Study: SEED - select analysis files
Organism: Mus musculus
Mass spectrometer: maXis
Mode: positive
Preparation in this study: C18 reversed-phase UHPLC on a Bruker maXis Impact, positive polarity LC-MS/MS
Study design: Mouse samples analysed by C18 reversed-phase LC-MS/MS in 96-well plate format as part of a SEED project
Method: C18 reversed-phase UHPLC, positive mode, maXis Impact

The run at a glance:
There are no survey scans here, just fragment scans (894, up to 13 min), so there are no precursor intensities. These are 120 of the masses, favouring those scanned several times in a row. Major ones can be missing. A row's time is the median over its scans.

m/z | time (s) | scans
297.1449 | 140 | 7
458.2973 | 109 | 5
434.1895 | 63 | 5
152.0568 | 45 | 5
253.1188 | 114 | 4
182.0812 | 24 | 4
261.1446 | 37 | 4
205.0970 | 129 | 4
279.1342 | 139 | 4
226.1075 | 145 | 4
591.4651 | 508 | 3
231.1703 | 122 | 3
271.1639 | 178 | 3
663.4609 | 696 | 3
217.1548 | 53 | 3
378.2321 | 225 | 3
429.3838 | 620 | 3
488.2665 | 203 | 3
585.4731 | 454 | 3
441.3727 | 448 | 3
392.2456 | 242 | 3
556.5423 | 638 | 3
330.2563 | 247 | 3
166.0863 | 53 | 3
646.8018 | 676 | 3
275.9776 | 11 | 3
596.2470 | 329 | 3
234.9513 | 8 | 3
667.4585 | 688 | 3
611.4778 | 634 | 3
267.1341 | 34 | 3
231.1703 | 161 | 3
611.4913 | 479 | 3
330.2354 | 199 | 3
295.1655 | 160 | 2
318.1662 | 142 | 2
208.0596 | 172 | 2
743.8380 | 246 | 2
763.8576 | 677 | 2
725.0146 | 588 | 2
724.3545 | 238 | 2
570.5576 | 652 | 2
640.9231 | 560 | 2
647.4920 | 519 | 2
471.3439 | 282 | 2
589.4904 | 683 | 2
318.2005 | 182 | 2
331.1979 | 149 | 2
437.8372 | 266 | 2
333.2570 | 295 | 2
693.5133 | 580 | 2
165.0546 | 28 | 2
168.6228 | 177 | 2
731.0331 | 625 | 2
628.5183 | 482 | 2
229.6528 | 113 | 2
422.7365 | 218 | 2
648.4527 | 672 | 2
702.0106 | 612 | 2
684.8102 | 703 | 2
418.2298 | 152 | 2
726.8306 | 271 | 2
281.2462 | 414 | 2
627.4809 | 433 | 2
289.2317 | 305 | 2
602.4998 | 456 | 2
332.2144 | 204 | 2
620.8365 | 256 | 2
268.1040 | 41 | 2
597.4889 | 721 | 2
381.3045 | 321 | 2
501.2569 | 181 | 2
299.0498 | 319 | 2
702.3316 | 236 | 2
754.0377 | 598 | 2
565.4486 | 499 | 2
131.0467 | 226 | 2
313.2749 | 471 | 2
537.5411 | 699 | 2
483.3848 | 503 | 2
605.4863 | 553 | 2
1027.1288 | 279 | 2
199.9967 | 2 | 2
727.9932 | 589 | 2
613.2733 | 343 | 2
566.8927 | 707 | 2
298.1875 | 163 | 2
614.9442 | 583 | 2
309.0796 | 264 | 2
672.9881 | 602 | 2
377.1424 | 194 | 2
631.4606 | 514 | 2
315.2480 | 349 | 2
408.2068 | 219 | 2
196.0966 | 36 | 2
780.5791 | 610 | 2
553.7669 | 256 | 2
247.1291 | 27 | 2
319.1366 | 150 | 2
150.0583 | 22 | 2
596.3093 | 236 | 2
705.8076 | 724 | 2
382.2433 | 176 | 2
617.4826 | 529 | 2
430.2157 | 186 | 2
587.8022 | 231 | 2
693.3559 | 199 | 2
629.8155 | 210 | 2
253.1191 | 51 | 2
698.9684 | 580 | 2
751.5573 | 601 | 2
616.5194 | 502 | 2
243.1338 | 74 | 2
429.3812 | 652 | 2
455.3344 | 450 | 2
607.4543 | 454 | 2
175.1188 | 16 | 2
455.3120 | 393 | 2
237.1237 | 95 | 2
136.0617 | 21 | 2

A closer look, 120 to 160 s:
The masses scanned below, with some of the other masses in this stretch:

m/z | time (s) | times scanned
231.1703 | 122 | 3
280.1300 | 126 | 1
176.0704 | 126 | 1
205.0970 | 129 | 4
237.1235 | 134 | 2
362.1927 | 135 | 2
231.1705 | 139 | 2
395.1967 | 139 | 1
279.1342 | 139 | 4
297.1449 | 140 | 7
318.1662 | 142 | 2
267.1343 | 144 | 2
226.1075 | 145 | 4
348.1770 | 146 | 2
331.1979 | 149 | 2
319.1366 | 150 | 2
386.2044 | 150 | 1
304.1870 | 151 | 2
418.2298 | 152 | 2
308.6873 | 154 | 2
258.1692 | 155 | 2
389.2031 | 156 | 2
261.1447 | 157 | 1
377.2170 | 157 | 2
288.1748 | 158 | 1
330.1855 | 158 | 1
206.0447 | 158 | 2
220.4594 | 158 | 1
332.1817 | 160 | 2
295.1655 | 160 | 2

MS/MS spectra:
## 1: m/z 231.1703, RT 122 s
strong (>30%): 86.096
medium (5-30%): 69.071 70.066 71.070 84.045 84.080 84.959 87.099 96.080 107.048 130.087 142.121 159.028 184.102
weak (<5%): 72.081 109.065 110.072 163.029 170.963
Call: Ion C11H23N2O3+, likely [M+H]+ of C11H22N2O3; structure open. (p = 0.89). Likely class: Carboxylic acids and derivatives.
Structure candidates for C11H22N2O3 [M+H]+, most likely first:
0.11 H-Ile-Val-OH, CCC(C)C(N)C(=O)NC(C(=O)O)C(C)C
0.04 Leucylvaline, CC(C)CC(N)C(=O)NC(C(=O)O)C(C)C
0.03 2-[(3-amino-2-methylbutanoyl)amino]-3-methylpentanoic acid, CCC(C)C(NC(=O)C(C)C(C)N)C(=O)O
0.82 none of these
Peak assignments:
69.071 = C5H9+ (C6H14N2O3 lost)
70.066 = C4H8N+ (C7H15NO3 lost)
72.081 = C4H10N+ (C7H13NO3 lost)
84.045 = C4H6NO+ (C7H17NO2 lost)
84.080 = C5H10N+ (C6H13NO3 lost)
86.096 = C5H12N+ (C6H11NO3 lost)
96.080 = C6H10N+ (C5H13NO3 lost)
107.048 = C7H7O+
130.087 = C6H12NO2+ (C5H11NO lost)
142.121 = C8H16NO+ (C3H7NO2 lost)

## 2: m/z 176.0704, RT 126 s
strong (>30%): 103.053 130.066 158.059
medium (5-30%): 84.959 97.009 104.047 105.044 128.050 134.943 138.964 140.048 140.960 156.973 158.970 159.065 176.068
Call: Ion C10H10NO2+, likely [M+H]+ of C10H9NO2; structure open. (p = 0.95). Likely class: Quinolines and derivatives.
Structure candidates for C10H9NO2 [M+H]+, most likely first:
0.16 4-hydroxy-3-methyl-1H-quinolin-2-one, Cc1c(O)c2ccccc2[nH]c1=O
0.84 none of these
Peak assignments:
103.053 = C8H7+ (C2H3NO2 lost)
128.050 = C9H6N+ (CH4O2 lost)
130.066 = C9H8N+ (CH2O2 lost)
140.048 = C10H6N+ (2 H2O lost)
158.059 = C10H8NO+ (H2O lost)

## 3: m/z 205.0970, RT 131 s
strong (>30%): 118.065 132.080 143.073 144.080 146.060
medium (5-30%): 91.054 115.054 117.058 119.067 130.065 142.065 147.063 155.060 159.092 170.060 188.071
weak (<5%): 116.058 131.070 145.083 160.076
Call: Neutral formula C11H12N2O2 ([M+H]+); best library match Tryptophan, SMILES NC(Cc1c[nH]c2ccccc12)C(=O)O. Compound class: Organoheterocyclic compounds / Indoles and derivatives.
Peak assignments:
91.054 = C7H7+ (C4H6N2O2 lost)
115.054 = C9H7+ (C2H6N2O2 lost)
118.065 = C8H8N+ (C3H5NO2 lost)
130.065 = C9H8N+ indolylmethyl (quinolinium)
132.080 = C9H10N+ (C2H3NO2 lost)
142.065 = C10H8N+ (CH5NO2 lost)
144.080 = C10H10N+ (CH3NO2 lost)
146.060 = C9H8NO+ (C2H5NO lost)
159.092 = C10H11N2+ tryptophan immonium
170.060 = C11H8NO+ (H2O + NH3 lost)
188.071 = C11H10NO2+ (NH3 lost)

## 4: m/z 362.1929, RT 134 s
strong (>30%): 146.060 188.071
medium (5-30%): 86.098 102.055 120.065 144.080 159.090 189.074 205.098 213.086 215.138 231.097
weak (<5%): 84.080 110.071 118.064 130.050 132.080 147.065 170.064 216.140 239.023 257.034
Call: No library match. Formula: undetermined. Small ions: 144.080 C10H10N+, 120.065 C4H10NO3+, 102.055 C4H8NO2+.

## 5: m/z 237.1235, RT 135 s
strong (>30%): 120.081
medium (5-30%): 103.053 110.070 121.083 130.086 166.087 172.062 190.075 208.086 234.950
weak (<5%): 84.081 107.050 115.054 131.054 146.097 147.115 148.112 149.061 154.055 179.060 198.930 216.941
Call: Ion C12H17N2O3+, likely [M+H]+ of C12H16N2O3; structure open. (p = 0.94). Likely class: Carboxylic acids and derivatives.
Peak assignments:
84.081 = C5H10N+ (C7H7NO3 lost)
103.053 = C8H7+ (C4H10N2O3 lost)
107.050 = C7H7O+ (C5H10N2O2 lost)
120.081 = C8H10N+ (C4H7NO3 lost)
130.086 = C6H12NO2+ (C6H5NO lost)
148.112 = C10H14N+ (C2H3NO3 lost)
166.087 = C9H12NO2+ (C3H5NO lost)

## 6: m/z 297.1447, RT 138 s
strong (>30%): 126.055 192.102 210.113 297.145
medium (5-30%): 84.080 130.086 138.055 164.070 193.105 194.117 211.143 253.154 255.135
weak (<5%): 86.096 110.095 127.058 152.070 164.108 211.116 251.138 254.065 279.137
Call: Ion C14H21N2O5+, likely [M+H]+ of C14H20N2O5; structure open. (p = 0.96). Likely class: Carboxylic acids and derivatives.
Structure candidates for C14H20N2O5 [M+H]+, most likely first:
0.07 CC(=O)NC(CCCCn1cc(O)c(=O)cc1C)C(=O)O (in silico)
0.05 CC(=O)NC(CCCCn1ccc(=O)c(O)c1C)C(=O)O (in silico)
0.04 CC(=O)NC(CCCCNCC(=O)c1ccco1)C(=O)O (in silico)
0.84 none of these
Peak assignments:
84.080 = C5H10N+
126.055 = C6H8NO2+ (C8H13NO3 lost)
130.086 = C6H12NO2+ (C8H9NO3 lost)
138.055 = C7H8NO2+ (C7H13NO3 lost)
164.070 = C9H10NO2+ (C5H11NO3 lost)
192.102 = C11H14NO2+ (C3H7NO3 lost)
194.117 = C11H16NO2+ (C3H5NO3 lost)
210.113 = C11H16NO3+ (C3H5NO2 lost)
211.143 = C11H19N2O2+ (C3H2O3 lost)
253.154 = C13H21N2O3+ (CO2 lost)
255.135 = C12H19N2O4+ (C2H2O lost)
297.145 = precursor

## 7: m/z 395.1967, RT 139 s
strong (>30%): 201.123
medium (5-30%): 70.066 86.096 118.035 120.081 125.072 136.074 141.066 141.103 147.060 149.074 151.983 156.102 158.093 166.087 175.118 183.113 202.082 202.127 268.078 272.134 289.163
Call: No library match. Formula: undetermined. Small ions: 156.102 C8H14NO2+, 141.103 C7H13N2O+, 125.072 C6H9N2O+, 120.081 C8H10N+, 86.096 C5H12N+, 70.066 C4H8N+. Possible markers: 120.081 (phenylalanine immonium), 86.096 (leucine or isoleucine immonium).

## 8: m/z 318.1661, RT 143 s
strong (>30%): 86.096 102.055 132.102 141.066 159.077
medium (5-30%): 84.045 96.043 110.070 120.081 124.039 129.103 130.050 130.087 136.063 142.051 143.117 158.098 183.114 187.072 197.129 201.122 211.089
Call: Ion C13H24N3O6+, likely [M+H]+ of C13H23N3O6; structure open. (p = 0.97). Likely class: Carboxylic acids and derivatives.
Structure candidates for C13H23N3O6 [M+H]+, most likely first:
0.12 Gly-Glu-Leu, CC(C)CC(NC(=O)C(CCC(=O)O)NC(=O)CN)C(=O)O
0.08 Gly-Glu-Ile, CCC(C)C(NC(=O)C(CCC(=O)O)NC(=O)CN)C(=O)O
0.80 none of these
Peak assignments:
84.045 = C4H6NO+
86.096 = C5H12N+
96.043 = C5H6NO+
102.055 = C4H8NO2+
110.070 = C5H8N3+
120.081 = C8H10N+ (C5H14N2O6 lost)
124.039 = C6H6NO2+ (C7H18N2O4 lost)
130.050 = C5H8NO3+ (C8H16N2O3 lost)
130.087 = C6H12NO2+ (C7H12N2O4 lost)
132.102 = C6H14NO2+ (C7H10N2O4 lost)
141.066 = C6H9N2O2+ (C7H15NO4 lost)
143.117 = C7H15N2O+ (C6H9NO5 lost)
159.077 = C6H11N2O3+ (C7H13NO3 lost)
183.114 = C9H15N2O2+ (C4H9NO4 lost)
187.072 = C7H11N2O4+ (C6H13NO2 lost)
197.129 = C10H17N2O2+ (C3H7NO4 lost)
201.122 = C9H17N2O3+ (C4H7NO3 lost)

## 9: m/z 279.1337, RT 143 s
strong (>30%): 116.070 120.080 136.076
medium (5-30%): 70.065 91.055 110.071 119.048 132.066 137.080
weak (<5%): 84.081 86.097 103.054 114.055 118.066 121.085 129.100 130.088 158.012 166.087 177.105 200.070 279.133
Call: Formula C14H18N2O4, ion [M+H]+. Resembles tyrosyl-proline (NC(Cc1ccc(O)cc1)C(=O)N1CCCC1C(=O)O) but not peak for peak; possibly an isomer. Compound class: Carboxylic acids and derivatives.
Peak assignments:
70.065 = C4H8N+
84.081 = C5H10N+ (C9H9NO4 lost)
86.097 = C5H12N+ (C9H7NO4 lost)
91.055 = C7H7+ (C7H12N2O4 lost)
114.055 = C5H8NO2+ (C9H11NO2 lost)
116.070 = C5H10NO2+ (C9H9NO2 lost)
119.048 = C8H7O+ (C6H12N2O3 lost)
120.080 = C8H10N+ (C6H9NO4 lost)
132.066 = C5H10NO3+ (C9H9NO lost)
136.076 = C8H10NO+ (C6H9NO3 lost)
166.087 = C9H12NO2+ (C5H7NO2 lost)
279.133 = precursor

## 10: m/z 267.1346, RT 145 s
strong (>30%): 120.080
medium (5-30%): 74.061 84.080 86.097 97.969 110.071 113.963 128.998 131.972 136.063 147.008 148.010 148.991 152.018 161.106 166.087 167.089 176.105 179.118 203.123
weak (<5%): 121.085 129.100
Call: [M+H]+ of C13H18N2O4; a weak lead is H-Thr-Phe-OH, CC(O)C(N)C(=O)NC(Cc1ccccc1)C(=O)O or something close to it. (p = 0.65). Likely class: Carboxylic acids and derivatives.
Structure candidates for C13H18N2O4 [M+H]+, most likely first:
0.35 H-Thr-Phe-OH, CC(O)C(N)C(=O)NC(Cc1ccccc1)C(=O)O
0.10 COCC(N)C(=O)NC(Cc1ccccc1)C(=O)O
0.55 none of these
Peak assignments:
74.061 = C3H8NO+ (C10H11NO3 lost)
84.080 = C5H10N+ (C8H9NO4 lost)
86.097 = C5H12N+ (C8H7NO4 lost)
120.080 = C8H10N+ (C5H9NO4 lost)
161.106 = C10H13N2+ (C3H6O4 lost)
176.105 = C11H14NO+ (C2H5NO3 lost)
179.118 = C10H15N2O+ (C3H4O3 lost)

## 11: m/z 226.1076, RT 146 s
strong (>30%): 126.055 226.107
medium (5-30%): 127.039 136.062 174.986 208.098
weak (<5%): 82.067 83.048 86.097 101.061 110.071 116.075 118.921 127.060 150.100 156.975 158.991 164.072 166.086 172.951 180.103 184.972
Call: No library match. Tentative formulas, best first: C11H16NO4+ 0.94. Top candidate: [M+H]+ of C11H15NO4. Assuming C11H16NO4+: assigned ions: 127.039 C6H7O3+, 126.055 C6H8NO2+, 101.061 C5H9O2+.

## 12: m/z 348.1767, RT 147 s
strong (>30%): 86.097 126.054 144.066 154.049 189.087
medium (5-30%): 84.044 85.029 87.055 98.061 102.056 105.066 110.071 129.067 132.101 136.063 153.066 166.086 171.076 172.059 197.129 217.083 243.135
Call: Ion C14H26N3O7+, likely [M+H]+ of C14H25N3O7; structure open. (p = 0.97).
Structure candidates for C14H25N3O7 [M+H]+, most likely first:
0.12 Ser-Glu-Leu, CC(C)CC(NC(=O)C(CCC(=O)O)NC(=O)C(N)CO)C(=O)O
0.10 Ser-Glu-Ile, CCC(C)C(NC(=O)C(CCC(=O)O)NC(=O)C(N)CO)C(=O)O
0.78 none of these
Peak assignments:
84.044 = C4H6NO+
85.029 = C4H5O2+
86.097 = C5H12N+
87.055 = C3H7N2O+
102.056 = C4H8NO2+
105.066 = C3H9N2O2+
110.071 = C5H8N3+
126.054 = C6H8NO2+
132.101 = C6H14NO2+
144.066 = C6H10NO3+
153.066 = C7H9N2O2+ (C7H17NO5 lost)
154.049 = C7H8NO3+ (C7H18N2O4 lost)
166.086 = C9H12NO2+ (C5H14N2O5 lost)
171.076 = C7H11N2O3+ (C7H15NO4 lost)
172.059 = C7H10NO4+ (C7H16N2O3 lost)
189.087 = C7H13N2O4+ (C7H13NO3 lost)
197.129 = C10H17N2O2+ (C4H9NO5 lost)
243.135 = C11H19N2O4+ (C3H7NO3 lost)

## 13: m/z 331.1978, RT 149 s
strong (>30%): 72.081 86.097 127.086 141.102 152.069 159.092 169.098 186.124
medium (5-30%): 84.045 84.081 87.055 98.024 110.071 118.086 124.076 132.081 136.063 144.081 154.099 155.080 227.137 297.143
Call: Ion C14H27N4O5+, likely [M+H]+ of C14H26N4O5; structure open. (p = 0.96).
Structure candidates for C14H26N4O5 [M+H]+, most likely first:
0.58 Asn-Val-Val, CC(C)C(NC(=O)C(NC(=O)C(N)CC(N)=O)C(C)C)C(=O)O
0.42 none of these
Peak assignments:
72.081 = C4H10N+
84.045 = C4H6NO+
84.081 = C5H10N+
86.097 = C5H12N+
87.055 = C3H7N2O+
98.024 = C4H4NO2+
110.071 = C5H8N3+
118.086 = C5H12NO2+
124.076 = C7H10NO+
127.086 = C6H11N2O+
132.081 = C9H10N+
141.102 = C7H13N2O+ (C7H14N2O4 lost)
144.081 = C10H10N+
152.069 = C8H10NO2+ (C6H17N3O3 lost)
155.080 = C7H11N2O2+ (C7H16N2O3 lost)
159.092 = C10H11N2+
169.098 = C8H13N2O2+ (C6H14N2O3 lost)
186.124 = C8H16N3O2+ (C6H11NO3 lost)
227.137 = C11H19N2O3+ (C3H8N2O2 lost)

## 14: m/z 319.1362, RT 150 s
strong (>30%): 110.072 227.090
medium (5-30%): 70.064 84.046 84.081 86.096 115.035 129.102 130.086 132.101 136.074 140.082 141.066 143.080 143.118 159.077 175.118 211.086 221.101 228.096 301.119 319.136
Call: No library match. Formula: undetermined. Small ions: 86.096 C5H12N+, 84.081 C5H10N+, 70.064 C4H8N+. Possible markers: 86.096 (leucine or isoleucine immonium), 84.081 (lysine or pipecolate immonium).

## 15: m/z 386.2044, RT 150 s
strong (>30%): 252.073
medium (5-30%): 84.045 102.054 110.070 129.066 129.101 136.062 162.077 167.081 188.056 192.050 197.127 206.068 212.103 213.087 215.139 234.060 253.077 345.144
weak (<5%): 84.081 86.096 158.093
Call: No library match. Formula: undetermined. Small ions: 102.054 C4H8NO2+, 84.045 C4H6NO+.

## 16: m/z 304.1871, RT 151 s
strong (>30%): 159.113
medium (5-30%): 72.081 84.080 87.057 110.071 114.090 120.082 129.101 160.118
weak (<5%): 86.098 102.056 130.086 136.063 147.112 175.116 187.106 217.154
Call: Ion C13H26N3O5+, likely [M+H]+ of C13H25N3O5; structure open. (p = 0.94).
Structure candidates for C13H25N3O5 [M+H]+, most likely first:
0.38 Ser-Val-Val, CC(C)C(NC(=O)C(NC(=O)C(N)CO)C(C)C)C(=O)O
0.62 none of these
Peak assignments:
72.081 = C4H10N+
84.080 = C5H10N+
110.071 = C5H8N3+ (C8H18O5 lost)
114.090 = C6H12NO+ (C7H14N2O4 lost)
129.101 = C6H13N2O+ (C7H13NO4 lost)
159.113 = C7H15N2O2+ (C6H11NO3 lost)

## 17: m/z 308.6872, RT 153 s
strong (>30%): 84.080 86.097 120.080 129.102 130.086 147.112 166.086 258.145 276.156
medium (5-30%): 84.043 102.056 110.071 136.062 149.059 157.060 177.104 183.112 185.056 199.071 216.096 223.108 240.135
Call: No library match. Formula: undetermined. Small ions: 102.056 C4H8NO2+, 86.097 C5H12N+, 84.080 C5H10N+. Possible markers: 86.097 (leucine or isoleucine immonium), 84.080 (lysine or pipecolate immonium).

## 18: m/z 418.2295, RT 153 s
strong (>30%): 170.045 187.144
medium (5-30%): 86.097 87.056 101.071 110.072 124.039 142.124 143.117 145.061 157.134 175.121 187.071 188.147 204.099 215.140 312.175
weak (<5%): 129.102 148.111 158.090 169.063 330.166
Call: Ion C17H32N5O7+, likely [M+H]+ of C17H31N5O7; structure open. (p = 0.96). Likely class: Polypeptides.
Structure candidates for C17H31N5O7 [M+H]+, most likely first:
0.10 CC(C)CC(NC(=O)C(N)C(C)O)C(=O)NC(CC(N)=O)C(=O)NC(C)C(=O)O (in silico)
0.04 CCC(C)C(NC(=O)C(N)C(C)O)C(=O)NC(CC(N)=O)C(=O)NC(C)C(=O)O (in silico)
0.86 none of these
Peak assignments:
86.097 = C5H12N+
87.056 = C3H7N2O+
101.071 = C4H9N2O+
110.072 = C5H8N3+
124.039 = C6H6NO2+
129.102 = C6H13N2O+
143.117 = C7H15N2O+
145.061 = C5H9N2O3+
157.134 = C8H17N2O+
187.071 = C7H11N2O4+
187.144 = C9H19N2O2+
215.140 = C10H19N2O3+
312.175 = C11H26N3O7+ (C6H6N2 lost)
330.166 = C14H24N3O6+ (C3H8N2O lost)

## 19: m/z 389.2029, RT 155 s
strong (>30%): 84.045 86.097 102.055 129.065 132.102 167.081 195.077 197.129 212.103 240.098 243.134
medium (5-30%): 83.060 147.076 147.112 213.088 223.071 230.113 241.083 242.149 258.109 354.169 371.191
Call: [M+H]+ of C16H28N4O7; a weak lead is Glu-Gln-Leu, CC(C)CC(NC(=O)C(CCC(N)=O)NC(=O)C(N)CCC(=O)O)C(=O)O or something close to it. (p = 0.51). Likely class: Carboxylic acids and derivatives.
Structure candidates for C16H28N4O7 [M+H]+, most likely first:
0.12 Glu-Gln-Leu, CC(C)CC(NC(=O)C(CCC(N)=O)NC(=O)C(N)CCC(=O)O)C(=O)O
0.06 Glu-Gln-Ile, CCC(C)C(NC(=O)C(CCC(N)=O)NC(=O)C(N)CCC(=O)O)C(=O)O
0.03 Gln-Glu-Leu, CC(C)CC(NC(=O)C(CCC(=O)O)NC(=O)C(N)CCC(N)=O)C(=O)O
0.79 none of these
Peak assignments:
83.060 = C4H7N2+
84.045 = C4H6NO+
86.097 = C5H12N+
102.055 = C4H8NO2+
129.065 = C5H9N2O2+
132.102 = C6H14NO2+
147.076 = C5H11N2O3+
147.112 = C6H15N2O2+
167.081 = C8H11N2O2+
195.077 = C9H11N2O3+ (C7H18N2O4 lost)
197.129 = C10H17N2O2+ (C6H12N2O5 lost)
212.103 = C9H14N3O3+ (C7H15NO4 lost)
213.088 = C9H13N2O4+ (C7H16N2O3 lost)
230.113 = C9H16N3O4+ (C7H13NO3 lost)
240.098 = C10H14N3O4+ (C6H15NO3 lost)
241.083 = C10H13N2O5+ (C6H16N2O2 lost)
242.149 = C11H20N3O3+ (C5H9NO4 lost)
243.134 = C11H19N2O4+ (C5H10N2O3 lost)
258.109 = C10H16N3O5+ (C6H13NO2 lost)
371.191 = C16H27N4O6+ (H2O lost)

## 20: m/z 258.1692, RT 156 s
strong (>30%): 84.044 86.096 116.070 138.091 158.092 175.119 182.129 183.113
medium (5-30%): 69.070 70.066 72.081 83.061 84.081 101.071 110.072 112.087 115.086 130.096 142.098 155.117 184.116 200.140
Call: Ion formula probably C13H24NO4+. This spectrum alone may not be enough to confirm it. (p = 0.74).
Structure candidates for C13H23NO4 [M+H]+, most likely first:
0.26 4-oxo-4-(2,2,6,6-tetramethylpiperidin-4-yl)oxybutanoic acid, CC1(C)CC(OC(=O)CCC(=O)O)CC(C)(C)N1
0.74 none of these
Peak assignments:
69.070 = C5H9+ (C8H15NO4 lost)
70.066 = C4H8N+ (C9H16O4 lost)
72.081 = C4H10N+ (C9H14O4 lost)
84.044 = C4H6NO+ (C9H18O3 lost)
84.081 = C5H10N+ (C8H14O4 lost)
86.096 = C5H12N+ (C8H12O4 lost)
116.070 = C5H10NO2+ (C8H14O2 lost)
138.091 = C8H12NO+ (C5H12O3 lost)

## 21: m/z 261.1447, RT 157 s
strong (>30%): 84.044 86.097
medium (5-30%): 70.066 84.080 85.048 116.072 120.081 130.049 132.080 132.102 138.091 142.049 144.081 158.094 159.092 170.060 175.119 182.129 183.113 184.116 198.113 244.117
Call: [M+H]+ of C11H20N2O5; probably gamma-Glutamylleucine, CC(C)CC(NC(=O)CCC(N)C(=O)O)C(=O)O or a near isomer. (p = 0.78). Likely class: Carboxylic acids and derivatives.
Structure candidates for C11H20N2O5 [M+H]+, most likely first:
0.28 gamma-Glutamylleucine, CC(C)CC(NC(=O)CCC(N)C(=O)O)C(=O)O
0.09 gamma-Glu-Ile, CCC(C)C(NC(=O)CCC(N)C(=O)O)C(=O)O
0.63 none of these
Peak assignments:
70.066 = C4H8N+ (C7H13NO5 lost)
84.044 = C4H6NO+ (C7H15NO4 lost)
84.080 = C5H10N+ (C6H11NO5 lost)
86.097 = C5H12N+ (C6H9NO5 lost)
116.072 = C5H10NO2+ (C6H11NO3 lost)
120.081 = C8H10N+
130.049 = C5H8NO3+ (C6H13NO2 lost)
132.080 = C9H10N+
132.102 = C6H14NO2+ (C5H7NO3 lost)
138.091 = C8H12NO+ (C3H9NO4 lost)
142.049 = C6H8NO3+ (C5H13NO2 lost)
144.081 = C10H10N+
159.092 = C10H11N2+
183.113 = C9H15N2O2+ (C2H6O3 lost)
198.113 = C10H16NO3+ (CH5NO2 lost)
244.117 = C11H18NO5+ (NH3 lost)

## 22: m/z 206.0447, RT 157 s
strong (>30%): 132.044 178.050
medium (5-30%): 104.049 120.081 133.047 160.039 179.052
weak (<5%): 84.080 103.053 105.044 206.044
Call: [M+H]+ of xanthurenic acid (C10H7NO4); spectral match. OC(=O)c1cc(O)c2cccc(O)c2n1. Belongs to Organoheterocyclic compounds > Quinolines and derivatives.
Peak assignments:
104.049 = C7H6N+ (C3H2O4 lost)
132.044 = C8H6NO+ (C2H2O3 lost)
160.039 = C9H6NO2+ (CH2O2 lost)
178.050 = C9H8NO3+ (CO lost)
206.044 = precursor

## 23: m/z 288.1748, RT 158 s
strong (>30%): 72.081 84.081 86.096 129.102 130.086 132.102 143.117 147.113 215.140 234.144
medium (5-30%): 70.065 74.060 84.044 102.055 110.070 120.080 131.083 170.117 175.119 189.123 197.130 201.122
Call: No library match. Tentative formulas, best first: C13H26N3O2S+ 0.12. Precursor loses 3 H2O to 234.144. Small ions: 102.055 C4H8NO2+, 86.096 C5H12N+, 84.081 C5H10N+, 84.044 C4H6NO+, 74.060 C3H8NO+, 72.081 C4H10N+, 70.065 C4H8N+. Possible markers: 86.096 (leucine or isoleucine immonium), 84.081 (lysine or pipecolate immonium), 84.044 (glutamate or glutamine fragment).

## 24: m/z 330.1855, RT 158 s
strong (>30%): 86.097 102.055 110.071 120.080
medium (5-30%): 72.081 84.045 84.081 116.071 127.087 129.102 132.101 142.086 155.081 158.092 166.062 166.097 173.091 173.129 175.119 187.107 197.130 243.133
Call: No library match. Tentative formulas, best first: C15H28N3O3S+ 0.11. Small ions: 127.087 C6H11N2O+, 120.080 C8H10N+, 116.071 C5H10NO2+, 102.055 C4H8NO2+, 86.097 C5H12N+, 84.081 C5H10N+, 84.045 C4H6NO+, 72.081 C4H10N+. Possible markers: 120.080 (phenylalanine immonium), 86.097 (leucine or isoleucine immonium), 84.045 (glutamate or glutamine fragment).

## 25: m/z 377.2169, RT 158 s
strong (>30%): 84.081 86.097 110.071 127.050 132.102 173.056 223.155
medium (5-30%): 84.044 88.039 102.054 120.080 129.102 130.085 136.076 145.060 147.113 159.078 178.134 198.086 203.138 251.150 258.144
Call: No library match. Formula: undetermined. Small ions: 132.102 C6H14NO2+, 120.080 C8H10N+, 102.054 C4H8NO2+, 88.039 C3H6NO2+, 86.097 C5H12N+, 84.081 C5H10N+, 84.044 C4H6NO+. Possible markers: 86.097 (leucine or isoleucine immonium), 84.081 (lysine or pipecolate immonium), 84.044 (glutamate or glutamine fragment).

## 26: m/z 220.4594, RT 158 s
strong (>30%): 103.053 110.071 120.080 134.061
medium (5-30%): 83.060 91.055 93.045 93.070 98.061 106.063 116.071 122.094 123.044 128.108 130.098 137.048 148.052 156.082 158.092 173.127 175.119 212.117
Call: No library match. Formula: undetermined.

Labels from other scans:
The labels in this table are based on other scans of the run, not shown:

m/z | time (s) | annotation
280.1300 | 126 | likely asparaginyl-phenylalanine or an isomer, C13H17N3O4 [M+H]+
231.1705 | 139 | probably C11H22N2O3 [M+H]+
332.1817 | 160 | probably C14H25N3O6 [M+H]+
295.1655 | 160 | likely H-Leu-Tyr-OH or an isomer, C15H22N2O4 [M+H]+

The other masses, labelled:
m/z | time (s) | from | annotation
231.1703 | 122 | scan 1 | probably C11H22N2O3 [M+H]+
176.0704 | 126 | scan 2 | probably C10H9NO2 [M+H]+
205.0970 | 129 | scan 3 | putatively Tryptophan, C11H12N2O2 [M+H]+
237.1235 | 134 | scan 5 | probably C12H16N2O3 [M+H]+
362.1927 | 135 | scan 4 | unknown
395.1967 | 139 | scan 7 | unknown
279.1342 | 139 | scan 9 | tentatively tyrosyl-proline or an isomer, C14H18N2O4 [M+H]+
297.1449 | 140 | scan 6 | probably C14H20N2O5 [M+H]+
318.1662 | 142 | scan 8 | probably C13H23N3O6 [M+H]+
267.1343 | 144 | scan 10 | tentatively H-Thr-Phe-OH or an isomer, C13H18N2O4 [M+H]+
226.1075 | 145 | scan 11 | unknown
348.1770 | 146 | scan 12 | probably C14H25N3O7 [M+H]+
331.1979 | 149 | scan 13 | probably C14H26N4O5 [M+H]+
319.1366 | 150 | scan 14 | unknown
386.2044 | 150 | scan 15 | unknown
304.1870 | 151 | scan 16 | probably C13H25N3O5 [M+H]+
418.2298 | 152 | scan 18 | probably C17H31N5O7 [M+H]+
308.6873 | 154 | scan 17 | unknown
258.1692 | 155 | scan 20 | tentatively C13H24NO4+
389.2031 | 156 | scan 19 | tentatively Glu-Gln-Leu or an isomer, C16H28N4O7 [M+H]+
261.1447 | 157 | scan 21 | likely gamma-Glutamylleucine or an isomer, C11H20N2O5 [M+H]+
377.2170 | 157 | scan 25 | unknown
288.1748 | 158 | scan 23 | unknown
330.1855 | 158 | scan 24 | unknown
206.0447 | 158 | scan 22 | putatively xanthurenic acid, C10H7NO4 [M+H]+
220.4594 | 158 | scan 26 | unknown